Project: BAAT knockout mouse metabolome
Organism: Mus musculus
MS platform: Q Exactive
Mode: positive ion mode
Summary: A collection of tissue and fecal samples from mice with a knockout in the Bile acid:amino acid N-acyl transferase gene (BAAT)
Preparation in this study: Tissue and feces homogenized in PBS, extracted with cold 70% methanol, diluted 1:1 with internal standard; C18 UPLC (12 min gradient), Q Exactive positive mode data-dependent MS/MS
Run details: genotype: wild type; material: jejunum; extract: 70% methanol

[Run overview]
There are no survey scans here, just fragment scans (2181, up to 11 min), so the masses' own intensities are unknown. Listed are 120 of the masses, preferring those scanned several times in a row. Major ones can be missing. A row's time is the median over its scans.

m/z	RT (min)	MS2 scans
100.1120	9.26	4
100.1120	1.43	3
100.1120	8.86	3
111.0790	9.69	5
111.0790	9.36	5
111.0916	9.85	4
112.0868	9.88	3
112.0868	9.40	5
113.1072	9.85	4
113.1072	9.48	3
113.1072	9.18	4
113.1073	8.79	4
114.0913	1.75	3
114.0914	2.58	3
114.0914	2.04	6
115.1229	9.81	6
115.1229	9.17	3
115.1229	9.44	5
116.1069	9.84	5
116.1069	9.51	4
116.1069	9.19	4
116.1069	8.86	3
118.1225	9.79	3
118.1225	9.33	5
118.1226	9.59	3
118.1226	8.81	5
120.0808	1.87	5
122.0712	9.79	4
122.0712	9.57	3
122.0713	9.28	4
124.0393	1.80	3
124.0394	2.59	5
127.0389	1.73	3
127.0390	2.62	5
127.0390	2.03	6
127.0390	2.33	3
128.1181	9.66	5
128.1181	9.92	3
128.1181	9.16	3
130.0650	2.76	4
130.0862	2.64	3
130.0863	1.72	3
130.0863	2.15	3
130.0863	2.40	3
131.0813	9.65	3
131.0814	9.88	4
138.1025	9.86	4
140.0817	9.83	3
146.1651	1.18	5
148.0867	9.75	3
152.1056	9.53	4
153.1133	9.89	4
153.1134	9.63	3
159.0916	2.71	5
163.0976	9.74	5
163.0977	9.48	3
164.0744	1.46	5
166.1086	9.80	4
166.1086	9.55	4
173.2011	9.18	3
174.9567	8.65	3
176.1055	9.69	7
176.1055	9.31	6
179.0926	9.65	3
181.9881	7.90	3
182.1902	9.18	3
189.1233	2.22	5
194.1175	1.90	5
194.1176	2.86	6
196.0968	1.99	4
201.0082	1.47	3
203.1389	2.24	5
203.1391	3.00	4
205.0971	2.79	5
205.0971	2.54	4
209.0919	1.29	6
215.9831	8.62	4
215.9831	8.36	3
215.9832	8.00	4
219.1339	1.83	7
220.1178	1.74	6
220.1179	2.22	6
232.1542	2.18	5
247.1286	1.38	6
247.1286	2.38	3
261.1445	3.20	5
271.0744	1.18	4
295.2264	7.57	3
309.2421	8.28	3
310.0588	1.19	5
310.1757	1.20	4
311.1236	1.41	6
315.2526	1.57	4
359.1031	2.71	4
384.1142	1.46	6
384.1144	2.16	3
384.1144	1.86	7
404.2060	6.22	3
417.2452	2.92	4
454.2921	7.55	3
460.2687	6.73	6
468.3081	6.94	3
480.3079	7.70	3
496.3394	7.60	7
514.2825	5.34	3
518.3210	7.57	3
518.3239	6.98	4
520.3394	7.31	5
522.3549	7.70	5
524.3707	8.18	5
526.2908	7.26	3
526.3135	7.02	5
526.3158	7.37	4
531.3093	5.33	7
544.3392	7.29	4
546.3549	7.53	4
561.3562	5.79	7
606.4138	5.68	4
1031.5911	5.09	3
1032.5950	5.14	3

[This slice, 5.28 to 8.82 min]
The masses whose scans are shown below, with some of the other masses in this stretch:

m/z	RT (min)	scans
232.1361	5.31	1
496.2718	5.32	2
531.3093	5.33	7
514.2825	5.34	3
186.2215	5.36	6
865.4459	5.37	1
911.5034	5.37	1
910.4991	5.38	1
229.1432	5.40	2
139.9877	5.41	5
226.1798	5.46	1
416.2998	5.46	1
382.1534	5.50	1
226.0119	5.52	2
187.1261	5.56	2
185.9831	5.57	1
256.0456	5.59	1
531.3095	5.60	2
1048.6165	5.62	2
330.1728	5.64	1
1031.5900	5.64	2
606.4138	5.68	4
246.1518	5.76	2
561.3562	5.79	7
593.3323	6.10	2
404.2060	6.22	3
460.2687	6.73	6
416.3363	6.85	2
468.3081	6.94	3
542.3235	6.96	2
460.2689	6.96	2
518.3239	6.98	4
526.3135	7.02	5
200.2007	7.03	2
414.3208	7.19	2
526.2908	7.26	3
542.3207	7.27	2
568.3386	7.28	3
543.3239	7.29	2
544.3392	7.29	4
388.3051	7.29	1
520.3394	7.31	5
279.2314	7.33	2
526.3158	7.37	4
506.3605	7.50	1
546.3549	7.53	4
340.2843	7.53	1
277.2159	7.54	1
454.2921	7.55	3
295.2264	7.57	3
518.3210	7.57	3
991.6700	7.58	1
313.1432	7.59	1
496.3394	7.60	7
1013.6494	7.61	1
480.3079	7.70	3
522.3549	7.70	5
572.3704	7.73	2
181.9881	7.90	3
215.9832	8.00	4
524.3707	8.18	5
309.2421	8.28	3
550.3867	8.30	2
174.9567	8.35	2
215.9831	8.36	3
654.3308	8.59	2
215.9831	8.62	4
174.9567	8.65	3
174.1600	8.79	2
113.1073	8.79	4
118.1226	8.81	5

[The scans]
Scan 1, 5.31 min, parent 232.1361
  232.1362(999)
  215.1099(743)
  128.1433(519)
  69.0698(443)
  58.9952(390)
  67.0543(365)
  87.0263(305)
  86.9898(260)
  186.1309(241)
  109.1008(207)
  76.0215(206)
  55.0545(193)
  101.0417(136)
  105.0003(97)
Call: Likely 2-heptyl-1,3-thiazolidine-4-carboxylic acid, CCCCCCCC1NC(C(=O)O)CS1 (C11H21NO2S, [M+H]+). Estimated probability 0.71.
Possible structures for C11H21NO2S [M+H]+ (probability): 2-heptyl-1,3-thiazolidine-4-carboxylic acid, CCCCCCCC1NC(C(=O)O)CS1 (0.71); 2-heptan-3-yl-1,3-thiazolidine-4-carboxylic acid, CCCCC(CC)C1NC(C(=O)O)CS1 (0.03); other (0.26)
Peak assignments: 55.0545: C4H7+ (C7H15NO2S lost); 58.9952: C2H3S+ (C9H19NO2 lost); 67.0543: C5H7+ (C6H15NO2S lost); 69.0698: C5H9+ (C6H13NO2S lost); 76.0215: C2H6NS+ (C9H16O2 lost); 86.9898: C3H3OS+ (C8H19NO lost); 87.0263: C4H7S+ (C7H15NO2 lost); 101.0417: C5H9S+ (C6H13NO2 lost); 105.0003: C3H5O2S+ (C8H17N lost); 109.1008: C8H13+ (C3H9NO2S lost); 128.1433: C8H18N+ (C3H4O2S lost); 186.1309: C10H20NS+ (CH2O2 lost); 215.1099: C11H19O2S+ (NH3 lost); 232.1362: C11H22NO2S+ (precursor)

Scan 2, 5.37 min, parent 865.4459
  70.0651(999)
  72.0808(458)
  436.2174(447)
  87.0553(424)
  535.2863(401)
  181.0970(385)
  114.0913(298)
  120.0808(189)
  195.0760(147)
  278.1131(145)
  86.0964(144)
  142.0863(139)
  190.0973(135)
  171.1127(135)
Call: By mass alone: 171.1127 C8H15N2O2+, 142.0863 C7H12NO2+, 120.0808 C8H10N+, 114.0913 C6H12NO+, 87.0553 C3H7N2O+, 86.0964 C5H12N+, 72.0808 C4H10N+, 70.0651 C4H8N+.

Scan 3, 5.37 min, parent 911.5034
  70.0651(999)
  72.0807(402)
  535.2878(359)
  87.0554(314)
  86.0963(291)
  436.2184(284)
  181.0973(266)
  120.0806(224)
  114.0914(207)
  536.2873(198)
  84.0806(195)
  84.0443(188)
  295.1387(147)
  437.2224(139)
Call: By mass alone: 120.0806 C8H10N+, 114.0914 C6H12NO+, 87.0554 C3H7N2O+, 86.0963 C5H12N+, 84.0806 C5H10N+, 84.0443 C4H6NO+, 72.0807 C4H10N+, 70.0651 C4H8N+.

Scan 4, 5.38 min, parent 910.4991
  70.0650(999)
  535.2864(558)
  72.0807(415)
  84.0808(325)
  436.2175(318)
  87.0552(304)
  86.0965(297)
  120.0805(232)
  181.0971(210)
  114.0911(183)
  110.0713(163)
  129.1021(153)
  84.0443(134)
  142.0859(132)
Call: By mass alone: 142.0859 C7H12NO2+, 129.1021 C6H13N2O+, 120.0805 C8H10N+, 114.0911 C6H12NO+, 110.0713 C5H8N3+, 87.0552 C3H7N2O+, 86.0965 C5H12N+, 84.0808 C5H10N+, 84.0443 C4H6NO+, 72.0807 C4H10N+, 70.0650 C4H8N+.

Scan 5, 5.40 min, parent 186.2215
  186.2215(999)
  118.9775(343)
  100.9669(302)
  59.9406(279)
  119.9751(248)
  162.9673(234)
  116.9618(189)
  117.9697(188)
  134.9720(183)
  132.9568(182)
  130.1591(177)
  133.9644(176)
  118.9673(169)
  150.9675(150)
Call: Ion formula C12H28N+; adduct and structure open. Some main peaks are unassigned, so the spectrum may be mixed.

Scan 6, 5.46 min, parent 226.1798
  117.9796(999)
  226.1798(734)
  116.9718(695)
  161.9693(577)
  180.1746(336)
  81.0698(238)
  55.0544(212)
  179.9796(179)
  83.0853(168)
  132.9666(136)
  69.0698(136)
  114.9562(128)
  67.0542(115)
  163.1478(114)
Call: Ion formula probably C13H24NO2+. Some main peaks are unassigned, so the spectrum may be mixed.

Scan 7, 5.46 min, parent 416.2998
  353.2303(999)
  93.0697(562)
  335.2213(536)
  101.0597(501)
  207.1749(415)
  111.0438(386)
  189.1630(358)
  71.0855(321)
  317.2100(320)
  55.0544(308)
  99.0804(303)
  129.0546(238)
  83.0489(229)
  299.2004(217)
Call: Likely formula C22H38O6 ([M+NH4]+, ion C22H42NO6+). Estimated probability 0.83.
Possible structures for C22H38O6 [M+NH4]+ (probability): CCCCCC(=O)CCC1C(O)CC(O)C1CC(=O)CCCCC(=O)OCC (in silico) (0.06); CCCCCC(=O)CCC1C(OCC)CC(O)C1CC(=O)CCCCC(=O)O (in silico) (0.04); other (0.90)
Peak assignments: 55.0544: C4H7+; 71.0855: C5H11+; 83.0489: C5H7O+; 93.0697: C7H9+; 99.0804: C6H11O+; 101.0597: C5H9O2+; 111.0438: C6H7O2+; 129.0546: C6H9O3+; 189.1630: C14H21+; 207.1749: C14H23O+; 299.2004: C20H27O2+; 317.2100: C20H29O3+; 335.2213: C20H31O4+

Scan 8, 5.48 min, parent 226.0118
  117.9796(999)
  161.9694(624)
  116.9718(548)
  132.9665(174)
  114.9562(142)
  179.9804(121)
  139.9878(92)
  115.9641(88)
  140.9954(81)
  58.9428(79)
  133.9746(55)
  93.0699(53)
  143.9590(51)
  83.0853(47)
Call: Reads as inorganic or metal-containing ion. Estimated probability 0.80.

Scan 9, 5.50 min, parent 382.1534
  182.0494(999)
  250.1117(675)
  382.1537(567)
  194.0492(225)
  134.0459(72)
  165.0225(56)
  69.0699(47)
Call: Likely CSc1nc(NCC=C(C)C)c2ncn(C3OC(CO)C(O)C3O)c2n1 (C16H23N5O4S, [M+H]+). Estimated probability 0.78.
Possible structures for C16H23N5O4S [M+H]+ (probability): CSc1nc(NCC=C(C)C)c2ncn(C3OC(CO)C(O)C3O)c2n1 (0.78); other (0.22)
Peak assignments: 69.0699: C5H9+; 134.0459: C5H4N5+; 165.0225: C6H5N4S+; 182.0494: C6H8N5S+; 194.0492: C7H8N5S+ (C9H16O4 lost); 250.1117: C11H16N5S+ (C5H8O4 lost); 382.1537: C16H24N5O4S+ (precursor)

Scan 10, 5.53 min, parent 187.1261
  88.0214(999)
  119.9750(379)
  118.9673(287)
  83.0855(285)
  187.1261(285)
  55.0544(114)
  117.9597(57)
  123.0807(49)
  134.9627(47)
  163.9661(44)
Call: Likely 3-cyclohexyl-1,1-dimethylthiourea, CN(C)C(=S)NC1CCCCC1 (C9H18N2S, [M+H]+). Estimated probability 0.73.
Possible structures for C9H18N2S [M+H]+ (probability): 3-cyclohexyl-1,1-dimethylthiourea, CN(C)C(=S)NC1CCCCC1 (0.73); other (0.27)
Peak assignments: 55.0544: C4H7+ (C5H12N2S lost); 83.0855: C6H11+ (C3H8N2S lost); 88.0214: C3H6NS+ (C6H13N lost); 187.1261: C9H19N2S+ (precursor)

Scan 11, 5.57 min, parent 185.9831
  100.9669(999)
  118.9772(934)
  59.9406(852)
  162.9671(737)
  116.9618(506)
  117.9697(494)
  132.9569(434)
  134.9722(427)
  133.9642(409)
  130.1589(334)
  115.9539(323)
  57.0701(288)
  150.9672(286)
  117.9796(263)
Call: Reads as inorganic or metal-containing ion. Estimated probability 0.80.

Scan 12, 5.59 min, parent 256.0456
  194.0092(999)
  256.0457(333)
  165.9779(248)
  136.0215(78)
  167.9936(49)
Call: Likely 2-[2-(1,3-benzothiazol-2-ylsulfanyl)ethoxy]ethanol, OCCOCCSc1nc2ccccc2s1 (C11H13NO2S2, [M+H]+). Estimated probability 0.79. Class: Benzothiazoles.
Possible structures for C11H13NO2S2 [M+H]+ (probability): 2-[2-(1,3-benzothiazol-2-ylsulfanyl)ethoxy]ethanol, OCCOCCSc1nc2ccccc2s1 (0.79); other (0.21)
Peak assignments: 136.0215: C7H6NS+ (C4H8O2S lost); 165.9779: C7H4NS2+ (C4H10O2 lost); 167.9936: C7H6NS2+ (C4H8O2 lost); 194.0092: C9H8NS2+ (C2H6O2 lost); 256.0457: C11H14NO2S2+ (precursor)

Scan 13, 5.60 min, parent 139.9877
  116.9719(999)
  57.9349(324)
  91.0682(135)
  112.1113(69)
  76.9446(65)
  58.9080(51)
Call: Reads as inorganic or metal-containing ion. This scan alone may not settle the call. Estimated probability 0.78.

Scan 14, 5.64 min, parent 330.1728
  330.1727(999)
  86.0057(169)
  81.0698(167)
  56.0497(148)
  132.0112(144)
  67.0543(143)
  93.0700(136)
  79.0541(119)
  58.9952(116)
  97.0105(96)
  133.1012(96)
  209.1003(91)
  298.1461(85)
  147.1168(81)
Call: Likely formula C16H27NO4S ([M+H]+, ion C16H28NO4S+). Estimated probability 0.83.
Peak assignments: 56.0497: C3H6N+; 58.9952: C2H3S+; 67.0543: C5H7+; 79.0541: C6H7+; 81.0698: C6H9+; 86.0057: C3H4NS+; 93.0700: C7H9+; 97.0105: C5H5S+; 132.0112: C4H6NO2S+ (C12H22O2 lost); 133.1012: C10H13+ (C6H15NO4S lost); 147.1168: C11H15+ (C5H13NO4S lost); 209.1003: C12H17OS+ (C4H11NO3 lost); 298.1461: C15H24NO3S+ (CH4O lost); 330.1727: C16H28NO4S+ (precursor)

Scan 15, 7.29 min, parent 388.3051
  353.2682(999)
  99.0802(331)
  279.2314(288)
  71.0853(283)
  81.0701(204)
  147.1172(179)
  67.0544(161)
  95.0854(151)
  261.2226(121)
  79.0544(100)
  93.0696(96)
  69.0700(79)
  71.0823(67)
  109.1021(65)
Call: Ion formula C21H42NO5+; adduct and structure open. Estimated probability 1.00.
Peak assignments: 67.0544: C5H7+; 69.0700: C5H9+; 71.0853: C5H11+; 79.0544: C6H7+; 81.0701: C6H9+; 93.0696: C7H9+; 95.0854: C7H11+; 99.0802: C6H11O+; 109.1021: C8H13+; 147.1172: C11H15+; 279.2314: C18H31O2+; 353.2682: C21H37O4+ (H2O + NH3 lost)

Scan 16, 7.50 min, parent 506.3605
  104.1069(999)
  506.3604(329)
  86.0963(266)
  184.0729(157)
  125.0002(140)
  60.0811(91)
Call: Likely formula C26H52NO6P ([M+H]+, ion C26H53NO6P+). Estimated probability 0.91.
Peak assignments: 60.0811: C3H10N+; 86.0963: C5H12N+; 104.1069: C5H14NO+; 125.0002: C2H6O4P+; 184.0729: C5H15NO4P+; 506.3604: C26H53NO6P+ (precursor)

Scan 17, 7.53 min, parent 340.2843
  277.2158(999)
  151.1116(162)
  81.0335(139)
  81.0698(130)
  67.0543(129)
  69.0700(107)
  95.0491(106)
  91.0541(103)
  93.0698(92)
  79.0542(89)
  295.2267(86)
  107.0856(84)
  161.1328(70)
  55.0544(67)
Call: Likely formula C20H34O3 ([M+NH4]+, ion C20H38NO3+). Estimated probability 0.89.
Peak assignments: 55.0544: C4H7+; 67.0543: C5H7+; 69.0700: C5H9+; 79.0542: C6H7+; 81.0335: C5H5O+; 81.0698: C6H9+; 91.0541: C7H7+; 93.0698: C7H9+; 95.0491: C6H7O+; 107.0856: C8H11+; 151.1116: C10H15O+ (C10H23NO2 lost); 161.1328: C12H17+; 277.2158: C18H29O2+; 295.2267: C18H31O3+ (C2H7N lost)

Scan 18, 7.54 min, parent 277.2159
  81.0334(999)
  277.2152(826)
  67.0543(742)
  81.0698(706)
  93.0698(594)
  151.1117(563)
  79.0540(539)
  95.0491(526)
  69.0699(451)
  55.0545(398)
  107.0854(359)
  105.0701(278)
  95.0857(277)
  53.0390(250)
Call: Ion formula C18H29O2+; adduct and structure open. Estimated probability 1.00.
Peak assignments: 53.0390: C4H5+; 55.0545: C4H7+; 67.0543: C5H7+; 69.0699: C5H9+; 79.0540: C6H7+ (C12H22O2 lost); 81.0334: C5H5O+ (C13H24O lost); 81.0698: C6H9+ (C12H20O2 lost); 93.0698: C7H9+ (C11H20O2 lost); 95.0491: C6H7O+ (C12H22O lost); 95.0857: C7H11+ (C11H18O2 lost); 105.0701: C8H9+ (C10H20O2 lost); 107.0854: C8H11+ (C10H18O2 lost); 151.1117: C10H15O+ (C8H14O lost); 277.2152: C18H29O2+ (precursor)

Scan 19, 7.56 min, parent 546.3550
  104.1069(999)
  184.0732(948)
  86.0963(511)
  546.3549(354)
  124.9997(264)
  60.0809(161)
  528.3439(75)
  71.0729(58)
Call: Lipid: LPC 20:3 (C28H52NO7P, [M+H]+). The chain is known only by its carbons and double bonds.
Peak assignments: 60.0809: C3H10N+; 86.0963: C5H12N+; 104.1069: C5H14NO+; 124.9997: C2H6O4P+; 184.0732: C5H15NO4P+; 528.3439: C28H51NO6P+ (H2O lost); 546.3549: C28H53NO7P+ (precursor)

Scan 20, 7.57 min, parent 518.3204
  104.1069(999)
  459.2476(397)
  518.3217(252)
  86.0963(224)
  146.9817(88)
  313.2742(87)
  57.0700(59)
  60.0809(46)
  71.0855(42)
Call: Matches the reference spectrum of LPC 16:0: C24H50NO7P, ion [M+Na]+. The spectrum gives chain length, not branching or attachment site.
Peak assignments: 57.0700: C4H9+; 60.0809: C3H10N+; 71.0855: C5H11+; 86.0963: C5H12N+; 104.1069: C5H14NO+; 146.9817: C2H5NaO4P+; 313.2742: C19H37O3+; 459.2476: C21H41NaO7P+ (C3H9N lost); 518.3217: C24H50NNaO7P+ (precursor)

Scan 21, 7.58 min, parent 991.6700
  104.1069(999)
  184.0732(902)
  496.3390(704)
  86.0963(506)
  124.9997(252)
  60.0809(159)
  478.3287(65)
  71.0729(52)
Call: Elutes with scan 20, and together they fit one molecule, C24H50NO7P, as [M+Na]+ there and [2M+H]+ here. The ion is then C48H101N2O14P2+.
Peak assignments: 60.0809: C3H10N+; 86.0963: C5H12N+; 104.1069: C5H14NO+; 124.9997: C2H6O4P+; 184.0732: C5H15NO4P+; 478.3287: C24H49NO6P+; 496.3390: C24H51NO7P+

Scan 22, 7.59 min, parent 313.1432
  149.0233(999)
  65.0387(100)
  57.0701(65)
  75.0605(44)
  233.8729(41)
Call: Likely formula C19H20O4 ([M+H]+, ion C19H21O4+). Estimated probability 0.98.
Possible structures for C19H20O4 [M+H]+ (probability): Benzyl butyl phthalate, CCCCOC(=O)c1ccccc1C(=O)OCc1ccccc1 (0.30); Cc1ccccc1OC(=O)c1ccccc1C(=O)OCC(C)C (0.06); other (0.64)
Peak assignments: 57.0701: C4H9+; 65.0387: C5H5+; 149.0233: C8H5O3+ (C11H16O lost)

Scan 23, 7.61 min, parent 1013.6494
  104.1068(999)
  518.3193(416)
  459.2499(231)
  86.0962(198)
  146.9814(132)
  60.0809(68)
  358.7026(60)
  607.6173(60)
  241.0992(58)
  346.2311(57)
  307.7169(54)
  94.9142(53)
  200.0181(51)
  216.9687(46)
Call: Comes out with scan 20, and the two masses fit one molecule, C24H50NO7P, as [M+Na]+ there and [2M+Na]+ here. The ion is then C48H100N2NaO14P2+.
Peak assignments: 60.0809: C3H10N+; 86.0962: C5H12N+; 104.1068: C5H14NO+; 146.9814: C2H5NaO4P+; 200.0181: C7H6NO6+

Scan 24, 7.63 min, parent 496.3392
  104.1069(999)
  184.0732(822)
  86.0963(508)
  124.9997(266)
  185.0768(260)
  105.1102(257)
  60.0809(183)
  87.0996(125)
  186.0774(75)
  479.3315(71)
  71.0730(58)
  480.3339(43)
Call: Elutes with scan 20, and the two masses fit one molecule, C24H50NO7P, as [M+Na]+ there and [M+H]+ here. lysophosphatidylcholine; LPC 16:0; C24H50NO7P; [M+H]+. The spectrum gives chain length, not branching or attachment site.
Peak assignments: 60.0809: C3H10N+; 86.0963: C5H12N+; 104.1069: C5H14NO+; 124.9997: C2H6O4P+; 184.0732: C5H15NO4P+

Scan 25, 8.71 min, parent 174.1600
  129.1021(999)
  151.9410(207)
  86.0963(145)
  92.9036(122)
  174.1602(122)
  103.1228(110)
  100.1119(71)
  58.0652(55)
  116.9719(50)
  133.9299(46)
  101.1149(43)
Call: Ion formula probably C8H20N3O+. The call may need more than this one scan. Estimated probability 0.84.
Possible structures for C8H19N3O [M+H]+ (probability): 1-[3-(dimethylamino)propyl]-3-ethylurea, CCNC(=O)NCCCN(C)C (0.14); other (0.86)
Peak assignments: 58.0652: C3H8N+ (C5H12N2O lost); 86.0963: C5H12N+ (C3H8N2O lost); 100.1119: C6H14N+ (C2H6N2O lost); 103.1228: C5H15N2+ (C3H5NO lost); 129.1021: C6H13N2O+ (C2H7N lost); 174.1602: C8H20N3O+ (precursor)

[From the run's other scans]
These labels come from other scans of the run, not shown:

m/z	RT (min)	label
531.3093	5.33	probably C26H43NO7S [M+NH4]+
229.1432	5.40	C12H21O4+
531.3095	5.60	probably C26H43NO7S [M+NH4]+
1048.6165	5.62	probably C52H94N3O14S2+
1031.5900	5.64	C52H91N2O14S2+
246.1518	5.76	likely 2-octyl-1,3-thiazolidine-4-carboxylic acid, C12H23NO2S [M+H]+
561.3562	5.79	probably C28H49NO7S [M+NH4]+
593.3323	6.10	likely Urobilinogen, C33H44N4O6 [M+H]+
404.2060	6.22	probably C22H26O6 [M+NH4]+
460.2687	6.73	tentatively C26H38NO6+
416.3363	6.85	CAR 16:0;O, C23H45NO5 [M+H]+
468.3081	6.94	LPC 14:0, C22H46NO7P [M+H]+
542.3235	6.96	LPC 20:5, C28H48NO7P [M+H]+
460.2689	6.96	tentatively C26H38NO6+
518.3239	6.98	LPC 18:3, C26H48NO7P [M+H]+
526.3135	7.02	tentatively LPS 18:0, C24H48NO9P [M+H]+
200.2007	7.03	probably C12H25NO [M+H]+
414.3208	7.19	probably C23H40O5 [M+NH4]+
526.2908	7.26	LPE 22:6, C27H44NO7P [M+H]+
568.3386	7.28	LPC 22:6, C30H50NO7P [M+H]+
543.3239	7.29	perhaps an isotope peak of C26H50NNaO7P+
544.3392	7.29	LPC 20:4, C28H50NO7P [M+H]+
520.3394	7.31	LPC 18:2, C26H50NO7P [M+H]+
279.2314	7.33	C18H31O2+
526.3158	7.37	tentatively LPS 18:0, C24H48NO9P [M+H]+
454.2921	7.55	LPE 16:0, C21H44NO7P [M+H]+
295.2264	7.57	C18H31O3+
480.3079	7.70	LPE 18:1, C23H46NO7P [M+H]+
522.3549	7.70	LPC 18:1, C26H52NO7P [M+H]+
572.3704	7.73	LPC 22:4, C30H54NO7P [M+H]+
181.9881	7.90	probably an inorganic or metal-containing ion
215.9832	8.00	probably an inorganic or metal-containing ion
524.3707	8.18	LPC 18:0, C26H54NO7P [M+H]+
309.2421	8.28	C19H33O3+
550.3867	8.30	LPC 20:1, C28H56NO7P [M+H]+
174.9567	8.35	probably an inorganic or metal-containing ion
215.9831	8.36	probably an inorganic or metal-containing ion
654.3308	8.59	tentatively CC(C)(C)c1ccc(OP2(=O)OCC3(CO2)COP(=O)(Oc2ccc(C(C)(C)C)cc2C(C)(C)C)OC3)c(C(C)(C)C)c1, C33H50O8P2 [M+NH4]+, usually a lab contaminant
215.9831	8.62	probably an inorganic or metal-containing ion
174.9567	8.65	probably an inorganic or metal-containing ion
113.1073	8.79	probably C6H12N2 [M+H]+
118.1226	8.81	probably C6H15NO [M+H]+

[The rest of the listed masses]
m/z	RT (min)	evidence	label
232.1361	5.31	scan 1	likely 2-heptyl-1,3-thiazolidine-4-carboxylic acid, C11H21NO2S [M+H]+
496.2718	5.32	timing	probably [M+H-H2O]+ of the molecule that gives 531.3093 (C26H43NO7S)
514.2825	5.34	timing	probably [M+H]+ of the molecule that gives 531.3093 (C26H43NO7S)
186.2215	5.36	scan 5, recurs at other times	probably C12H28N+ (the spectrum may be mixed) (perhaps background, or a peak's tail)
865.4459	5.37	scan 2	not assigned
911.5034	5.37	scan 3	not assigned
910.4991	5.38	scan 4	not assigned
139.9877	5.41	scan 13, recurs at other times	probably an inorganic or metal-containing ion (perhaps background, or a peak's tail)
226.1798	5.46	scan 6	tentatively C13H24NO2+ (the spectrum may be mixed)
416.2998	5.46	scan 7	probably C22H38O6 [M+NH4]+
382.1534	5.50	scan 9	likely CSc1nc(NCC=C(C)C)c2ncn(C3OC(CO)C(O)C3O)c2n1, C16H23N5O4S [M+H]+
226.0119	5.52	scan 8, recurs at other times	probably an inorganic or metal-containing ion (perhaps background, or a peak's tail)
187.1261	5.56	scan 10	likely 3-cyclohexyl-1,1-dimethylthiourea, C9H18N2S [M+H]+
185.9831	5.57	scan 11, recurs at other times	probably an inorganic or metal-containing ion (perhaps background, or a peak's tail)
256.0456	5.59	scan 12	likely 2-[2-(1,3-benzothiazol-2-ylsulfanyl)ethoxy]ethanol, C11H13NO2S2 [M+H]+, usually a lab contaminant
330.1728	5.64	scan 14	probably C16H27NO4S [M+H]+
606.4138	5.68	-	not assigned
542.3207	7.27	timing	probably [M+Na]+ of the molecule that gives 520.3394 (LPC 18:2)
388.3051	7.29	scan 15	C21H42NO5+
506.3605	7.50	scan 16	probably C26H52NO6P [M+H]+
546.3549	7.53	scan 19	LPC 20:3, C28H52NO7P [M+H]+
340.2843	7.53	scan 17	probably C20H34O3 [M+NH4]+
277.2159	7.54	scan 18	C18H29O2+
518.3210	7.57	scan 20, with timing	probably [M+Na]+ of the molecule that gives 496.3394 (LPC 16:0)
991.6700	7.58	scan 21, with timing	probably [2M+H]+ of the molecule that gives 496.3394 (LPC 16:0)
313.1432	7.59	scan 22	probably C19H20O4 [M+H]+
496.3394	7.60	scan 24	LPC 16:0, C24H50NO7P [M+H]+
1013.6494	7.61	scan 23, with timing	probably [2M+Na]+ of the molecule that gives 496.3394 (LPC 16:0)
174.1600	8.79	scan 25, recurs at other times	tentatively C8H20N3O+ (perhaps background, or a peak's tail)

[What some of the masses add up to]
- At 5.33 min, 3 masses probably come from one molecule, C26H43NO7S: 531.3093 [M+NH4]+, 514.2825 [M+H]+ and 496.2718 [M+H-H2O]+.
- At 7.31 min, 2 masses probably come from one molecule, LPC 18:2 (C26H50NO7P): 520.3394 [M+H]+ and 542.3207 [M+Na]+.
- At 7.60 min, 4 masses probably come from one molecule, LPC 16:0 (C24H50NO7P): 496.3394 [M+H]+, 518.3210 [M+Na]+, 991.6700 [2M+H]+ and 1013.6494 [2M+Na]+.